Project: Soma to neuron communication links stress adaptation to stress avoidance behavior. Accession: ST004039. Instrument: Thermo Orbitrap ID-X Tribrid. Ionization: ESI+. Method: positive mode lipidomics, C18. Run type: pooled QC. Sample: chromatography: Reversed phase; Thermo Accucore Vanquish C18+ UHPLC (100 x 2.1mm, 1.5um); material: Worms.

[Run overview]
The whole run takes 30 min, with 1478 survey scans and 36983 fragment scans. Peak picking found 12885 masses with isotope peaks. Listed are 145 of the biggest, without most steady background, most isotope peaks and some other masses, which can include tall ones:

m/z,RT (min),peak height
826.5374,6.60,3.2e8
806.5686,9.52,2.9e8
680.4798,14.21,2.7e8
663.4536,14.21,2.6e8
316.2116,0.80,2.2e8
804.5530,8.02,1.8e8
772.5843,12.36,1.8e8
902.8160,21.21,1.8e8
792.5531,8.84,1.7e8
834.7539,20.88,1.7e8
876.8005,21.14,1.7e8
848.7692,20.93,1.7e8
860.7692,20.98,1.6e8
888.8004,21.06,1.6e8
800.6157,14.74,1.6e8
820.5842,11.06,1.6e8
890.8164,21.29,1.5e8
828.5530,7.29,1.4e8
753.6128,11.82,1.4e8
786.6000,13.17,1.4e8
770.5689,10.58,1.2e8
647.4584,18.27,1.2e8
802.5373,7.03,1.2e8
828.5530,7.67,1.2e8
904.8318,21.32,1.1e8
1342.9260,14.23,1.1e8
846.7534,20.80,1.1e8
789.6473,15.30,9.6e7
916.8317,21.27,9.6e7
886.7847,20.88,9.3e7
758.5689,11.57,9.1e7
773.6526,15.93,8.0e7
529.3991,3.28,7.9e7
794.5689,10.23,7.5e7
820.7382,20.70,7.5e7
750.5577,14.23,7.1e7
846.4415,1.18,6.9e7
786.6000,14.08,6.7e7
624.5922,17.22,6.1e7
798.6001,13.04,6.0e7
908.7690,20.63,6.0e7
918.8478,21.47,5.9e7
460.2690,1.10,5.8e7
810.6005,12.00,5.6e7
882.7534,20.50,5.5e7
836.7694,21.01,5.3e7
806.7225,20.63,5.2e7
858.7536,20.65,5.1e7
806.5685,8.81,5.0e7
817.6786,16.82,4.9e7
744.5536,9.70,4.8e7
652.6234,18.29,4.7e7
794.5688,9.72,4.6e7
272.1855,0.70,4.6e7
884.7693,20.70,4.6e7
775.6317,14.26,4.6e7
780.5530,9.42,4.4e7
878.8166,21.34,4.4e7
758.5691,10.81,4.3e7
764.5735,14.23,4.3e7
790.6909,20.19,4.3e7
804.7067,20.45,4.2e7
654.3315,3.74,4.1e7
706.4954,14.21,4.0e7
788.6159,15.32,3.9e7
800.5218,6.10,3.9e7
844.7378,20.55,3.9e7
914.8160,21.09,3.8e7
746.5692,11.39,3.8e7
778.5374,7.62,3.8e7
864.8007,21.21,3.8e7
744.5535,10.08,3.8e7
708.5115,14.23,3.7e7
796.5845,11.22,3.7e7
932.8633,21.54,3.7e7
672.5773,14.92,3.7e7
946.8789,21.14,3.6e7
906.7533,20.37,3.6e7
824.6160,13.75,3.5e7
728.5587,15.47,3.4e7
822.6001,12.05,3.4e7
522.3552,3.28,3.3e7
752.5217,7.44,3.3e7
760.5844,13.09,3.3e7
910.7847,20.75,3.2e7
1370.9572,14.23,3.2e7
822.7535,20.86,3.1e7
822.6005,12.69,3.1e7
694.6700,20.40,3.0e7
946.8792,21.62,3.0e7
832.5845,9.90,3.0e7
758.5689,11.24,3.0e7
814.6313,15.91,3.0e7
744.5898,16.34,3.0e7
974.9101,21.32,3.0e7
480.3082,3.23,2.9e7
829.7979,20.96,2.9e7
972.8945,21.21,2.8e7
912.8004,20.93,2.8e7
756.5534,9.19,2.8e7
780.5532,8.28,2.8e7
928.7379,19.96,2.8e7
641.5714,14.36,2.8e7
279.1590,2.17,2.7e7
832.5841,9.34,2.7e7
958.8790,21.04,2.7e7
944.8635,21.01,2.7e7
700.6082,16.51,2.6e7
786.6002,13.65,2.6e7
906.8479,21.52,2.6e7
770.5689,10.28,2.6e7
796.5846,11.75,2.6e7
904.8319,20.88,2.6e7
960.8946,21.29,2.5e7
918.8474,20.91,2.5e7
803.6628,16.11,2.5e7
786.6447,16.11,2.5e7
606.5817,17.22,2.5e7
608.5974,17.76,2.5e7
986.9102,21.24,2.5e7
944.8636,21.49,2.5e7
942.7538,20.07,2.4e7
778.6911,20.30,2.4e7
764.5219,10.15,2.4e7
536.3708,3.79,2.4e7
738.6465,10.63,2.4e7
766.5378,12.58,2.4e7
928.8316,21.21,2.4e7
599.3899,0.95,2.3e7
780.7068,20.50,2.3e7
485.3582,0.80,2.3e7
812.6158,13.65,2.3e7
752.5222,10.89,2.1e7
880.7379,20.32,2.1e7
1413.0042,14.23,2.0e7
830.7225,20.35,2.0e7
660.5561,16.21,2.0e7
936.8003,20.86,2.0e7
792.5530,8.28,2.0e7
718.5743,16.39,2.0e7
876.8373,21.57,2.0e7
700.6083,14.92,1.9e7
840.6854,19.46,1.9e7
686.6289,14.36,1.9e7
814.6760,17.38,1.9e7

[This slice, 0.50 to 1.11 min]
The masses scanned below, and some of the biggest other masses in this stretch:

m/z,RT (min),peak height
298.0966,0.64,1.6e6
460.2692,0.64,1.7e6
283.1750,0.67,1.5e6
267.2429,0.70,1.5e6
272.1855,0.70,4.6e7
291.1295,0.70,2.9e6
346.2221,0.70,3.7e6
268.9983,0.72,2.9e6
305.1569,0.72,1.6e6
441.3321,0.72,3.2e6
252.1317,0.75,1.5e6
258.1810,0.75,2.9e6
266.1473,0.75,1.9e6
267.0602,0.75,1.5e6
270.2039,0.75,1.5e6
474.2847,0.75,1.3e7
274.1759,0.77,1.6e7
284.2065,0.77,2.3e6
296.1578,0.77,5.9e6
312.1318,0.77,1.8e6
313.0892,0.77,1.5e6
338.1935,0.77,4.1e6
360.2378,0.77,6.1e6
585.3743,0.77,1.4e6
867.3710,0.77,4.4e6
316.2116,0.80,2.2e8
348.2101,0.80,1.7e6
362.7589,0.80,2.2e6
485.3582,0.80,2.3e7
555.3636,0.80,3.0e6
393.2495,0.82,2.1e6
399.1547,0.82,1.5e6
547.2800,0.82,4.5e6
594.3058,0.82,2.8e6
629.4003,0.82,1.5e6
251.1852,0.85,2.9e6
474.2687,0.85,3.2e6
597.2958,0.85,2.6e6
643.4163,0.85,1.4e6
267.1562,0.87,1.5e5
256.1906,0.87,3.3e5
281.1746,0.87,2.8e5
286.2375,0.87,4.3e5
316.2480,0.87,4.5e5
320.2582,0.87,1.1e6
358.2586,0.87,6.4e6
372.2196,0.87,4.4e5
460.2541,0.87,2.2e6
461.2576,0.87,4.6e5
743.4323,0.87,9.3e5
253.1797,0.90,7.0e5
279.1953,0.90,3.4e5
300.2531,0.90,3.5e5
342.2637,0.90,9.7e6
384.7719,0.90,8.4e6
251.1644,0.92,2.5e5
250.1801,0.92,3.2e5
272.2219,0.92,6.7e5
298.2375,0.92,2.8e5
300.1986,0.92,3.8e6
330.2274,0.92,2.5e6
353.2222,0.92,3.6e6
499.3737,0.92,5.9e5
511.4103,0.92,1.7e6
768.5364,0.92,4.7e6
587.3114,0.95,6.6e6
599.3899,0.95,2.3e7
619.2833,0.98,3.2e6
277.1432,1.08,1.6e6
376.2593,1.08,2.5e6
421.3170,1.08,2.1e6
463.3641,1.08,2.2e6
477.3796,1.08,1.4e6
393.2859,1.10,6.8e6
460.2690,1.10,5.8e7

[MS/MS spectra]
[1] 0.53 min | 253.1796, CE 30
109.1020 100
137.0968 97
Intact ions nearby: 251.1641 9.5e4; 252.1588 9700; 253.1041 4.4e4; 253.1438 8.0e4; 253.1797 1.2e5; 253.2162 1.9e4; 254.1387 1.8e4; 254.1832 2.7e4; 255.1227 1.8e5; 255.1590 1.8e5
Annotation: Ion formula probably C15H25O3+. This scan alone may not settle the call. The spectrum may be mixed.

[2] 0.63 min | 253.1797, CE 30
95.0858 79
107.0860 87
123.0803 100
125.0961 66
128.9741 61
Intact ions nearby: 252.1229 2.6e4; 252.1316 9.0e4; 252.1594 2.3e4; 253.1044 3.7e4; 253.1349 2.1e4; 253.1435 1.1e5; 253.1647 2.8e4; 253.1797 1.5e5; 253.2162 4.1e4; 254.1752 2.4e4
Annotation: Ion formula C15H25O3+; adduct and structure open.
Assigned peaks:
  95.0858 C7H11+
  107.0860 C8H11+
  123.0803 C8H11O+
  125.0961 C8H13O+
Ranked candidates:
  Cytospolide E, CCCCCC1OC(=O)C(C)C(O)C=CCCC1O as [M+H-H2O]+: 0.06
  CC1CCC(C(C)(O)CC2=CC(C)(C)CC2=O)O1 as [M+H]+: 0.04
  not listed: 0.90

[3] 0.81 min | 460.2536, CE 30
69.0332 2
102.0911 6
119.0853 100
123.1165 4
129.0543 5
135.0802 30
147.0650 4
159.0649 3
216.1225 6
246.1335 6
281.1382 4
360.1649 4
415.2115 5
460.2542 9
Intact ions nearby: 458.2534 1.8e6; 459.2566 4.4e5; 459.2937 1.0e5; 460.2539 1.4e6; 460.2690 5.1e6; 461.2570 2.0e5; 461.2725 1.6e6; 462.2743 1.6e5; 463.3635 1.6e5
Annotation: Tentative formulas, best first: C22H38NO9+ 0.92. Under C22H38NO9+: assigned product ions: 360.1649 C16H26NO8+, 246.1335 C11H20NO5+, 216.1225 C10H18NO4+, 135.0802 C9H11O+, 129.0543 C6H9O3+, 119.0853 C9H11+. The spectrum may be mixed.

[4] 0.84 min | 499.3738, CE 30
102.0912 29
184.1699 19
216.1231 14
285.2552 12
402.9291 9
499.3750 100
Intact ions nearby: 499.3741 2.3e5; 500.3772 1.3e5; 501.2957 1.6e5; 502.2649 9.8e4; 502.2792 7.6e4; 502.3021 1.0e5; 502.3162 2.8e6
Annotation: Ion formula probably C27H51N2O6+.
Assigned peaks:
  102.0912 C5H12NO+
  184.1699 C11H22NO+
  216.1231 C10H18NO4+
  499.3750 C27H51N2O6+ (precursor)
Ranked candidates for C27H50N2O6 [M+H]+:
  CCON1C(C)(C)CC(OC(=O)CCCC(=O)OC2CC(C)(C)N(OCC)C(C)(C)C2)CC1(C)C: 0.15
  CCCON1C(C(C)C)CC(OC(=O)CC(=O)OC2CC(C(C)C)N(OC)C(C)(C)C2)CC1(C)C: 0.05
  not listed: 0.80

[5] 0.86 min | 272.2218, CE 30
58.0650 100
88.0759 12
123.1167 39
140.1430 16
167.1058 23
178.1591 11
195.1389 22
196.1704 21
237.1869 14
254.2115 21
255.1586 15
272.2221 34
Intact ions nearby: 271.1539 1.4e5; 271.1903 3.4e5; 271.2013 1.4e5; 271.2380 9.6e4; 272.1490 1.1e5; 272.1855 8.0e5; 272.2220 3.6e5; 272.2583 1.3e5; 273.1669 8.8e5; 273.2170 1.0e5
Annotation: Ion formula C15H30NO3+; adduct and structure open.
Assigned peaks:
  58.0650 C3H8N+
  88.0759 C4H10NO+
  123.1167 C9H15+
  140.1430 C9H18N+
  178.1591 C12H20N+
  254.2115 C15H28NO2+ (H2O lost)
  272.2221 C15H30NO3+ (precursor)

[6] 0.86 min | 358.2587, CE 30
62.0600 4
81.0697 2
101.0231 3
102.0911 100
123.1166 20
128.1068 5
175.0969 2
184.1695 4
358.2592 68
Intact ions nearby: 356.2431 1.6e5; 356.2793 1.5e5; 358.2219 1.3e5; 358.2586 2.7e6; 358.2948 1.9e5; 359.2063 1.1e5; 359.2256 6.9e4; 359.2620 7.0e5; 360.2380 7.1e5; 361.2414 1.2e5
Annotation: Ion formula probably C19H36NO5+.
Assigned peaks:
  102.0911 C5H12NO+
  123.1166 C9H15+
  128.1068 C7H14NO+
  184.1695 C11H22NO+
  358.2592 C19H36NO5+ (precursor)
Ranked candidates for C19H35NO5 [M+H]+:
  CCCCOC(=O)CCC(=O)OC1CC(C)(C)N(CCO)C(C)(C)C1 (in silico): 0.12
  not listed: 0.88

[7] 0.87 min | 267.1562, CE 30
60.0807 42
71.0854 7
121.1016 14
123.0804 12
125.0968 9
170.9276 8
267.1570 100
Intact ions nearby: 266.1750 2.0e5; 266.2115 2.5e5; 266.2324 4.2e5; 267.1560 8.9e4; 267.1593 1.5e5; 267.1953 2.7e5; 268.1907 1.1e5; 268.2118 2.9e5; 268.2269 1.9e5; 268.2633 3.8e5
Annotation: Low-mass fragments fit 71.0854 C5H11+, 60.0807 C3H10N+. The spectrum may be mixed.

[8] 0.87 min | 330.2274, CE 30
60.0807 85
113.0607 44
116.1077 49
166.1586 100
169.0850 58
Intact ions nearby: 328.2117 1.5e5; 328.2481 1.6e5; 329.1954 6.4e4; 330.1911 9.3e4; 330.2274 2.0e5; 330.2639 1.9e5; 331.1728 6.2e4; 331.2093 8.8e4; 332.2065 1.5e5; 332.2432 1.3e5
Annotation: Ion formula probably C17H32NO5+. The spectrum may be mixed.
Assigned peaks:
  60.0807 C3H10N+
  116.1077 C6H14NO+
  166.1586 C11H20N+
  169.0850 C9H13O3+

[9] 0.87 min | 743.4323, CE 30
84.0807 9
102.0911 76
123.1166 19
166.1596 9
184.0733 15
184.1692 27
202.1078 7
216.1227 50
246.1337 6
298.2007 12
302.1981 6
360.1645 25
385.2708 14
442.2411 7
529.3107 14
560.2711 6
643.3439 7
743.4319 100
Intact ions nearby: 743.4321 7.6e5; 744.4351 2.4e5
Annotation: Low-mass fragments fit 123.1166 C9H15+, 102.0911 C5H12NO+, 84.0807 C5H10N+.

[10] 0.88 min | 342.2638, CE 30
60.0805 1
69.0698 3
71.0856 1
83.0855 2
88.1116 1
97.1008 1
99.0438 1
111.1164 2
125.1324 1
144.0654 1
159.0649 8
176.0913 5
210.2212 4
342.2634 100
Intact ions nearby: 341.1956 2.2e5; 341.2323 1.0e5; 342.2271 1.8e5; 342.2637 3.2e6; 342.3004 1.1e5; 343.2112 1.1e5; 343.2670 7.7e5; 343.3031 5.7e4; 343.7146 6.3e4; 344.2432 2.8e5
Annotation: Ion formula C19H36NO4+; adduct and structure open.
Assigned peaks:
  60.0805 C3H10N+
  69.0698 C5H9+
  71.0856 C5H11+
  83.0855 C6H11+
  88.1116 C5H14N+
  97.1008 C7H13+
  99.0438 C5H7O2+
  111.1164 C8H15+
  125.1324 C9H17+
  144.0654 C6H10NO3+
  159.0649 C7H11O4+
  176.0913 C7H14NO4+
  210.2212 C14H28N+
  342.2634 C19H36NO4+ (precursor)

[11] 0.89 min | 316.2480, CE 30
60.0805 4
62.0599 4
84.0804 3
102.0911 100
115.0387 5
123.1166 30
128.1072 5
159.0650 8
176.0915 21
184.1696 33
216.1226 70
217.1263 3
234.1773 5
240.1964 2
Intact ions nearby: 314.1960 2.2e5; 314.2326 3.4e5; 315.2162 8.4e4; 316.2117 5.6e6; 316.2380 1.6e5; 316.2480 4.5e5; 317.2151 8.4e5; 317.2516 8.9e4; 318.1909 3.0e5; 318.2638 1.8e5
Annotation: Ion formula probably C17H34NO4+. The spectrum may be mixed.
Assigned peaks:
  62.0599 C2H8NO+
  102.0911 C5H12NO+
  115.0387 C5H7O3+
  123.1166 C9H15+
  128.1072 C7H14NO+
  159.0650 C7H11O4+
  176.0915 C7H14NO4+
  184.1696 C11H22NO+
  216.1226 C10H18NO4+

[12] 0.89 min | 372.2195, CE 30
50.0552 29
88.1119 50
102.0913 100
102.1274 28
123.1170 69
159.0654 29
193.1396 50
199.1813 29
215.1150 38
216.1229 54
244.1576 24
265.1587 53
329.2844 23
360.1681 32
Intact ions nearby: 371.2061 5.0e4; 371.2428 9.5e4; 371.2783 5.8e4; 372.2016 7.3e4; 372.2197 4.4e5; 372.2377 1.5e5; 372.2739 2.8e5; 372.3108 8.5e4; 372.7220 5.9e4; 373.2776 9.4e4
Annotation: Low-mass fragments fit 123.1170 C9H15+, 102.1274 C6H16N+, 102.0913 C5H12NO+, 88.1119 C5H14N+. Tentative formulas, best first: C19H34NO4S+ 0.08. The spectrum may be mixed.

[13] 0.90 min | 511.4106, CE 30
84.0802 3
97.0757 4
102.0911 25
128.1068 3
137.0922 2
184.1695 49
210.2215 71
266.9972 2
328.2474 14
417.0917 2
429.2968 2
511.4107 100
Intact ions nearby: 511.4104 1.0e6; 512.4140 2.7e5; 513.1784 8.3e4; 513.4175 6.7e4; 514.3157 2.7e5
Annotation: Formula only (level 4): ion C29H55N2O5+; adduct uncertain.
Assigned peaks:
  84.0802 C5H10N+
  97.0757 C5H9N2+
  102.0911 C5H12NO+
  128.1068 C7H14NO+
  184.1695 C11H22NO+
  210.2215 C14H28N+
  328.2474 C18H34NO4+
  511.4107 C29H55N2O5+ (precursor)

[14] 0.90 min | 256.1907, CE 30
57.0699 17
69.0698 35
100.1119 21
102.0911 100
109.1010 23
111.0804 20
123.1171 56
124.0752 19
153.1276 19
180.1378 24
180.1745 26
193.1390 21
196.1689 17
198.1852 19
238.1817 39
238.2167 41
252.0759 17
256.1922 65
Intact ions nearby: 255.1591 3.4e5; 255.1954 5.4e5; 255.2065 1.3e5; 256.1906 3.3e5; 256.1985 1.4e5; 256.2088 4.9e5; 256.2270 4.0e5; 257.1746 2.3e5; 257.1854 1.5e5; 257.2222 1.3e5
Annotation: Ion formula probably C14H26NO3+. The spectrum may be mixed.
Assigned peaks:
  57.0699 C4H9+
  69.0698 C5H9+
  100.1119 C6H14N+
  102.0911 C5H12NO+
  109.1010 C8H13+
  111.0804 C7H11O+
  123.1171 C9H15+
  124.0752 C7H10NO+
  153.1276 C10H17O+
  180.1378 C11H18NO+ (C3H8O2 lost)
  180.1745 C12H22N+ (C2H4O3 lost)
  196.1689 C12H22NO+ (C2H4O2 lost)
  198.1852 C12H24NO+ (C2H2O2 lost)
  256.1922 C14H26NO3+ (precursor)

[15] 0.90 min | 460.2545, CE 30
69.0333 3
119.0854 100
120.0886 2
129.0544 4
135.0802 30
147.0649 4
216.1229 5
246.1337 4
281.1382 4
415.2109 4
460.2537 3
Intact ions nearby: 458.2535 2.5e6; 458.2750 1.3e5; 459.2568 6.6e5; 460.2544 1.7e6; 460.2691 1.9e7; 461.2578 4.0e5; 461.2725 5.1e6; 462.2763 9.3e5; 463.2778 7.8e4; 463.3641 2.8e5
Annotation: Tentative formulas, best first: C22H38NO9+ 0.74. Under C22H38NO9+: assigned ions: 281.1382 C15H21O5+, 246.1337 C11H20NO5+, 216.1229 C10H18NO4+, 147.0649 C6H11O4+, 135.0802 C9H11O+, 129.0544 C6H9O3+, 119.0854 C9H11+. The spectrum may be mixed.

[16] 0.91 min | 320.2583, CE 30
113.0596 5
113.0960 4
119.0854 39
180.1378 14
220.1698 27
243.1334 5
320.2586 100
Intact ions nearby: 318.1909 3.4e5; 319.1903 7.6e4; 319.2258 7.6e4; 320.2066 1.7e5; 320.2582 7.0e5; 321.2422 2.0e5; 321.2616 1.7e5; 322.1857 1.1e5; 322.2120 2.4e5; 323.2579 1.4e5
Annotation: Likely formula C20H33NO2 ([M+H]+, ion C20H34NO2+).
Assigned peaks:
  113.0596 C6H9O2+
  113.0960 C7H13O+
  119.0854 C9H11+
  180.1378 C11H18NO+
  220.1698 C14H22NO+
  320.2586 C20H34NO2+ (precursor)

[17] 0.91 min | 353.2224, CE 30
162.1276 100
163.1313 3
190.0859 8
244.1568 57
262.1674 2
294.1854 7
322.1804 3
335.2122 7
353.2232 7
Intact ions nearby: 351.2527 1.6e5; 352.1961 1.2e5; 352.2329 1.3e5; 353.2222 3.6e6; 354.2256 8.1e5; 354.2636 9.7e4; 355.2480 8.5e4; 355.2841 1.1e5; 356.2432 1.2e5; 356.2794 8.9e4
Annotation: Ion formula C22H29N2O2+; adduct and structure open.
Assigned peaks:
  162.1276 C11H16N+
  190.0859 C11H12NO2+
  244.1568 C15H20N2O+•
  294.1854 C20H24NO+ (C2H5NO lost)
  353.2232 C22H29N2O2+ (precursor)

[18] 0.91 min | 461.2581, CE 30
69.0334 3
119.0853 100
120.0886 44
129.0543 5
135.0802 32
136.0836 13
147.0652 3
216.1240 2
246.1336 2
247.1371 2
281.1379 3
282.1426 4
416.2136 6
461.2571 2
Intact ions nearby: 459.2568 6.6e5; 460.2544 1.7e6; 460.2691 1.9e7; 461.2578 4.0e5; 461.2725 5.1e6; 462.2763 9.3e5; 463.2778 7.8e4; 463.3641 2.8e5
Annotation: Low-mass fragments fit 135.0802 C9H11O+, 129.0543 C6H9O3+, 119.0853 C9H11+. The spectrum may be mixed.

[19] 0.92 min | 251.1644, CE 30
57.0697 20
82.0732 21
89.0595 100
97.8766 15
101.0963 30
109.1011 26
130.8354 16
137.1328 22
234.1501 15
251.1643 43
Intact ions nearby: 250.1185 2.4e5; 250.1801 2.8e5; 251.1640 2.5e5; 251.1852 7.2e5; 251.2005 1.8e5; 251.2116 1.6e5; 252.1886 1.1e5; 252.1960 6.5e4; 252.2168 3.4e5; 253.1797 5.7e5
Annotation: Ion formula C15H23O3+; adduct and structure open. This scan alone may not settle the call. The spectrum may be mixed.
Assigned peaks:
  57.0697 C4H9+
  101.0963 C6H13O+
  109.1011 C8H13+
  137.1328 C10H17+
  251.1643 C15H23O3+ (precursor)
Ranked candidates for C15H22O3 [M+H]+:
  CC=CC1OC(=O)C2(CCCCC2)C(=O)C1(C)C: 0.09
  CC1=CC(=O)C(C)(CC(C)=CC(=O)O)CC(C)C1: 0.06
  not listed: 0.85

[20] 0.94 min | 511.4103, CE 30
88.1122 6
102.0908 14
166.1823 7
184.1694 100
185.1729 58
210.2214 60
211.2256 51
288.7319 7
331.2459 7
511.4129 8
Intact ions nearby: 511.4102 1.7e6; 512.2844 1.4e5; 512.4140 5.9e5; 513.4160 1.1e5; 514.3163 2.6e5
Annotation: Low-mass fragments fit 102.0908 C5H12NO+, 88.1122 C5H14N+.

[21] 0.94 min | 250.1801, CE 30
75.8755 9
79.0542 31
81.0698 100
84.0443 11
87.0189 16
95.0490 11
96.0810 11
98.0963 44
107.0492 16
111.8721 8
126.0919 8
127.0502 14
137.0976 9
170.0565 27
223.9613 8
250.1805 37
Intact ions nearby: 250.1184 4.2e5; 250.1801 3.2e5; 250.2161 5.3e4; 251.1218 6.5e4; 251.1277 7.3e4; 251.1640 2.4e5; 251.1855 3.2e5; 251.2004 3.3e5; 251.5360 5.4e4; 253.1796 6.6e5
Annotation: Low-mass fragments fit 107.0492 C7H7O+, 98.0963 C6H12N+, 96.0810 C6H10N+, 95.0490 C6H7O+, 84.0443 C4H6NO+, 81.0698 C6H9+, 79.0542 C6H7+. The spectrum may be mixed.

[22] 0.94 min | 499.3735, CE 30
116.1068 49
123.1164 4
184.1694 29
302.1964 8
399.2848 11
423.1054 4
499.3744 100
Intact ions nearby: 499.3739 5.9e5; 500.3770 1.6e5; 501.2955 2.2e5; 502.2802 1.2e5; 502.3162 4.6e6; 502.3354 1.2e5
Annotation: Ion formula C27H51N2O6+; adduct and structure open.
Assigned peaks:
  116.1068 C6H14NO+
  123.1164 C9H15+
  184.1694 C11H22NO+
  302.1964 C15H28NO5+
  399.2848 C21H39N2O5+
  499.3744 C27H51N2O6+ (precursor)

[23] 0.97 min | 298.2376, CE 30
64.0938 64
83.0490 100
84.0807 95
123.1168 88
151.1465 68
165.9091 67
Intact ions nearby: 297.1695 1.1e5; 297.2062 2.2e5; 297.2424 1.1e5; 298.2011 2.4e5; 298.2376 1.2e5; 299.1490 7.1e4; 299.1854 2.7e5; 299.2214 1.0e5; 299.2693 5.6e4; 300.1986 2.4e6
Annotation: Ion formula probably C17H32NO3+. The spectrum may be mixed.
Assigned peaks:
  83.0490 C5H7O+
  84.0807 C5H10N+
  123.1168 C9H15+

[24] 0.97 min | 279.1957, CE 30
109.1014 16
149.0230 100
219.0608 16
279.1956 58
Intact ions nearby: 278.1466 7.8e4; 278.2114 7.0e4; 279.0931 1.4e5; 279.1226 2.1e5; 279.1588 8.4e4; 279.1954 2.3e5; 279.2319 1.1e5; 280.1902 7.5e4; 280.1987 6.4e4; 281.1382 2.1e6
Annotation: Ion formula probably C17H27O3+. This scan alone may not settle the call. The spectrum may be mixed.

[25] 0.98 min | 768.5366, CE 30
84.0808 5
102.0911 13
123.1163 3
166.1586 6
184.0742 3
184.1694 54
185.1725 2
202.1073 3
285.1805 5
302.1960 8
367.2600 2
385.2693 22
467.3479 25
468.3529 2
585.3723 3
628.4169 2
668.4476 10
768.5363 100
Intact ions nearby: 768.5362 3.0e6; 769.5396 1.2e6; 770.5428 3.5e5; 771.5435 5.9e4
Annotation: Low-mass fragments fit 166.1586 C11H20N+, 123.1163 C9H15+, 102.0911 C5H12NO+, 84.0808 C5H10N+.

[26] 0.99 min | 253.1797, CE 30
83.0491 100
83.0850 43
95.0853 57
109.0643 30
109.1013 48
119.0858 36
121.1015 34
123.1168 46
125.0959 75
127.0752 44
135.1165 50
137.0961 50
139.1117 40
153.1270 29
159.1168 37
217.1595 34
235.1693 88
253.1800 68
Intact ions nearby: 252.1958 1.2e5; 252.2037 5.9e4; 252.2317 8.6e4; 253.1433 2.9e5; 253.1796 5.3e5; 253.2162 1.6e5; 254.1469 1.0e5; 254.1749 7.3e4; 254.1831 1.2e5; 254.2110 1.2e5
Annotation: Ion formula C15H25O3+; adduct and structure open.
Assigned peaks:
  83.0491 C5H7O+
  83.0850 C6H11+
  95.0853 C7H11+
  109.0643 C7H9O+
  109.1013 C8H13+
  119.0858 C9H11+
  121.1015 C9H13+
  123.1168 C9H15+
  125.0959 C8H13O+
  127.0752 C7H11O2+
  135.1165 C10H15+
  137.0961 C9H13O+
  139.1117 C9H15O+
  153.1270 C10H17O+
  159.1168 C12H15+
  235.1693 C15H23O2+ (H2O lost)
  253.1800 C15H25O3+ (precursor)

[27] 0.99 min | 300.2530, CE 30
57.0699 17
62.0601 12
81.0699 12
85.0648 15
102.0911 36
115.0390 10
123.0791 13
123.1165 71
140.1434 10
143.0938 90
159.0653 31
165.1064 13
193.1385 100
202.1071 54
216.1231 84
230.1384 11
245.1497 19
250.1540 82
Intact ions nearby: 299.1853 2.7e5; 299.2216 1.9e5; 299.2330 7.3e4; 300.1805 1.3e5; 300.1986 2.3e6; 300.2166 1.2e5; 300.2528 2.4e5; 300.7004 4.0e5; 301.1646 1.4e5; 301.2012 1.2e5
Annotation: Ion formula probably C17H34NO3+. This scan alone may not settle the call. Much of the strong signal is not assigned to this ion. The spectrum may be mixed.

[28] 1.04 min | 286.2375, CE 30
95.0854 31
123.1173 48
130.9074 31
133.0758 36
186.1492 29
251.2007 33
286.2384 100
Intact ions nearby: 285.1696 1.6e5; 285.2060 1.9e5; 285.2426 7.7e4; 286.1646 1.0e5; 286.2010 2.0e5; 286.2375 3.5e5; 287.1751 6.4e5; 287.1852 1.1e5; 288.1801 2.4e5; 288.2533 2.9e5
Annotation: Ion formula probably C16H32NO3+.
Assigned peaks:
  95.0854 C7H11+
  123.1173 C9H15+
  186.1492 C10H20NO2+
  251.2007 C16H27O2+ (H2O + NH3 lost)
  286.2384 C16H32NO3+ (precursor)
Ranked candidates for C16H31NO3 [M+H]+:
  Gly-C14:0, CCCCCCCCCCCCCC(=O)NCC(=O)O: 0.26
  not listed: 0.74

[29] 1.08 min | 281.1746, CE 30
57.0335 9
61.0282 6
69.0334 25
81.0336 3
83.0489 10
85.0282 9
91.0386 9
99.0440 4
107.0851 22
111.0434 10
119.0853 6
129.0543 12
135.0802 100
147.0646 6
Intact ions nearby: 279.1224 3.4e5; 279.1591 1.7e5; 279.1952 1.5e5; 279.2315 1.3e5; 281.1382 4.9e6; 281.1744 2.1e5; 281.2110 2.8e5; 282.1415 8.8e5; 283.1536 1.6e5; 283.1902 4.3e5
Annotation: Ion formula probably C16H25O4+. The spectrum may be mixed.
Assigned peaks:
  57.0335 C3H5O+
  61.0282 C2H5O2+
  69.0334 C4H5O+
  83.0489 C5H7O+
  85.0282 C4H5O2+
  91.0386 C3H7O3+
  107.0851 C8H11+
  111.0434 C6H7O2+
  119.0853 C9H11+
  129.0543 C6H9O3+
  135.0802 C9H11O+
  147.0646 C6H11O4+

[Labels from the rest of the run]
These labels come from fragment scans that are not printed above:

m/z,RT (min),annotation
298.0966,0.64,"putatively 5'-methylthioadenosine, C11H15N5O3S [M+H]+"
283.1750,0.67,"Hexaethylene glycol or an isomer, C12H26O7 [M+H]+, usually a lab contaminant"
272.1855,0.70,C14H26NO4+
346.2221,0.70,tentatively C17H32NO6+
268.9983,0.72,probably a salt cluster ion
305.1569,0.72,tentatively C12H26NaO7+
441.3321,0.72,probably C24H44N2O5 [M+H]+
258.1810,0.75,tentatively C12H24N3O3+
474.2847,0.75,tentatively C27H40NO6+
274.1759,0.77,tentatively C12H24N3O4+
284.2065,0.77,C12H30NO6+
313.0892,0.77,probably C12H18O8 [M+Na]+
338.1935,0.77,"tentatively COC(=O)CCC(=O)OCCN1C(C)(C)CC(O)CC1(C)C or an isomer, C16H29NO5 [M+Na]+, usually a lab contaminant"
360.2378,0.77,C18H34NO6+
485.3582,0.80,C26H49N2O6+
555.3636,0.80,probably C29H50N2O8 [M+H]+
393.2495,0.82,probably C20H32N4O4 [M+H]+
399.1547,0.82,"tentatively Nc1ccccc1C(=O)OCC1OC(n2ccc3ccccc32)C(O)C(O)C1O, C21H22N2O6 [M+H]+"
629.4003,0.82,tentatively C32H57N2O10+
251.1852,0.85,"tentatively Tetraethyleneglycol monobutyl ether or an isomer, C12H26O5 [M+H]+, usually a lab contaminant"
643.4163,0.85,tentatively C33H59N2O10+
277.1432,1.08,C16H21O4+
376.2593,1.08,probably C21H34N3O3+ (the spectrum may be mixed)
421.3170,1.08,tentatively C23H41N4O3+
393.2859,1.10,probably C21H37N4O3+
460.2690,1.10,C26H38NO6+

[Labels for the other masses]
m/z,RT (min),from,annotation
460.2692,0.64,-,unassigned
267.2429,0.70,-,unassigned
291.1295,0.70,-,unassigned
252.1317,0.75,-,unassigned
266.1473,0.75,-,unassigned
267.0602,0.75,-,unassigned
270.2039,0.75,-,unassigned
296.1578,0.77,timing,probably [M+Na]+ of the molecule that gives 274.1759 (tentatively C12H23N3O4)
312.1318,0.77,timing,probably [M+K]+ of the molecule that gives 274.1759 (tentatively C12H23N3O4)
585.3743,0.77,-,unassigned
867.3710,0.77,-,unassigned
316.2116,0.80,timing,"probably [M+H]+ of the molecule that gives 338.1935 (tentatively COC(=O)CCC(=O)OCCN1C(C)(C)CC(O)CC1(C)C or an isomer), usually a lab contaminant"
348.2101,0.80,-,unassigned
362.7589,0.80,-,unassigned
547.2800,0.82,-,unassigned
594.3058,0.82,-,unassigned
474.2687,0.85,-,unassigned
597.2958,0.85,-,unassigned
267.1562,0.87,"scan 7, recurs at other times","unassigned (perhaps background, or a peak's tail)"
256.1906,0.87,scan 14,tentatively C14H26NO3+ (the spectrum may be mixed)
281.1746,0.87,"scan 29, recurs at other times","tentatively C16H25O4+ (the spectrum may be mixed) (perhaps background, or a peak's tail)"
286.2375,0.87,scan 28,tentatively C16H32NO3+
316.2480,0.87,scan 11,tentatively C17H34NO4+ (the spectrum may be mixed)
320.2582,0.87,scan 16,probably C20H33NO2 [M+H]+
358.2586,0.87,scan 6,tentatively C19H36NO5+
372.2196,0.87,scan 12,unassigned
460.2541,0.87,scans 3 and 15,unassigned
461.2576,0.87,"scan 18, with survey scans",probably an isotope peak of 460.2541
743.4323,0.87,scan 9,unassigned
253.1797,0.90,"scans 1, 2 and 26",tentatively C15H25O3+ (the spectrum may be mixed)
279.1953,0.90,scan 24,tentatively C17H27O3+ (the spectrum may be mixed)
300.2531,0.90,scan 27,tentatively C17H34NO3+ (the spectrum may be mixed)
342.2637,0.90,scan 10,C19H36NO4+
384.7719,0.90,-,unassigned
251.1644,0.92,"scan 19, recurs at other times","probably C15H23O3+ (the spectrum may be mixed) (perhaps background, or a peak's tail)"
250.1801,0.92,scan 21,unassigned
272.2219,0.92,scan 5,C15H30NO3+
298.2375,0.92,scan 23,tentatively C17H32NO3+ (the spectrum may be mixed)
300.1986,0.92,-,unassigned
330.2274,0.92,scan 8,tentatively C17H32NO5+ (the spectrum may be mixed)
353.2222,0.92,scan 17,C22H29N2O2+
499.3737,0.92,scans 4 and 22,tentatively C27H51N2O6+
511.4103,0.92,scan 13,C29H55N2O5+
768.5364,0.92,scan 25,unassigned
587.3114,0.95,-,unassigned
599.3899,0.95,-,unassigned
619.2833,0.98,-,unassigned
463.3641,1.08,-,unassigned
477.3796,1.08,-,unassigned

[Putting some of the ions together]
- At 0.77 min, 2 masses probably come from one molecule, tentatively COC(=O)CCC(=O)OCCN1C(C)(C)CC(O)CC1(C)C or an isomer (C16H29NO5), usually a lab contaminant: 338.1935 [M+Na]+ and 316.2116 [M+H]+.
- At 0.77 min, 3 masses probably come from one molecule, C12H23N3O4: 274.1759 [M+H]+, 296.1578 [M+Na]+ and 312.1318 [M+K]+.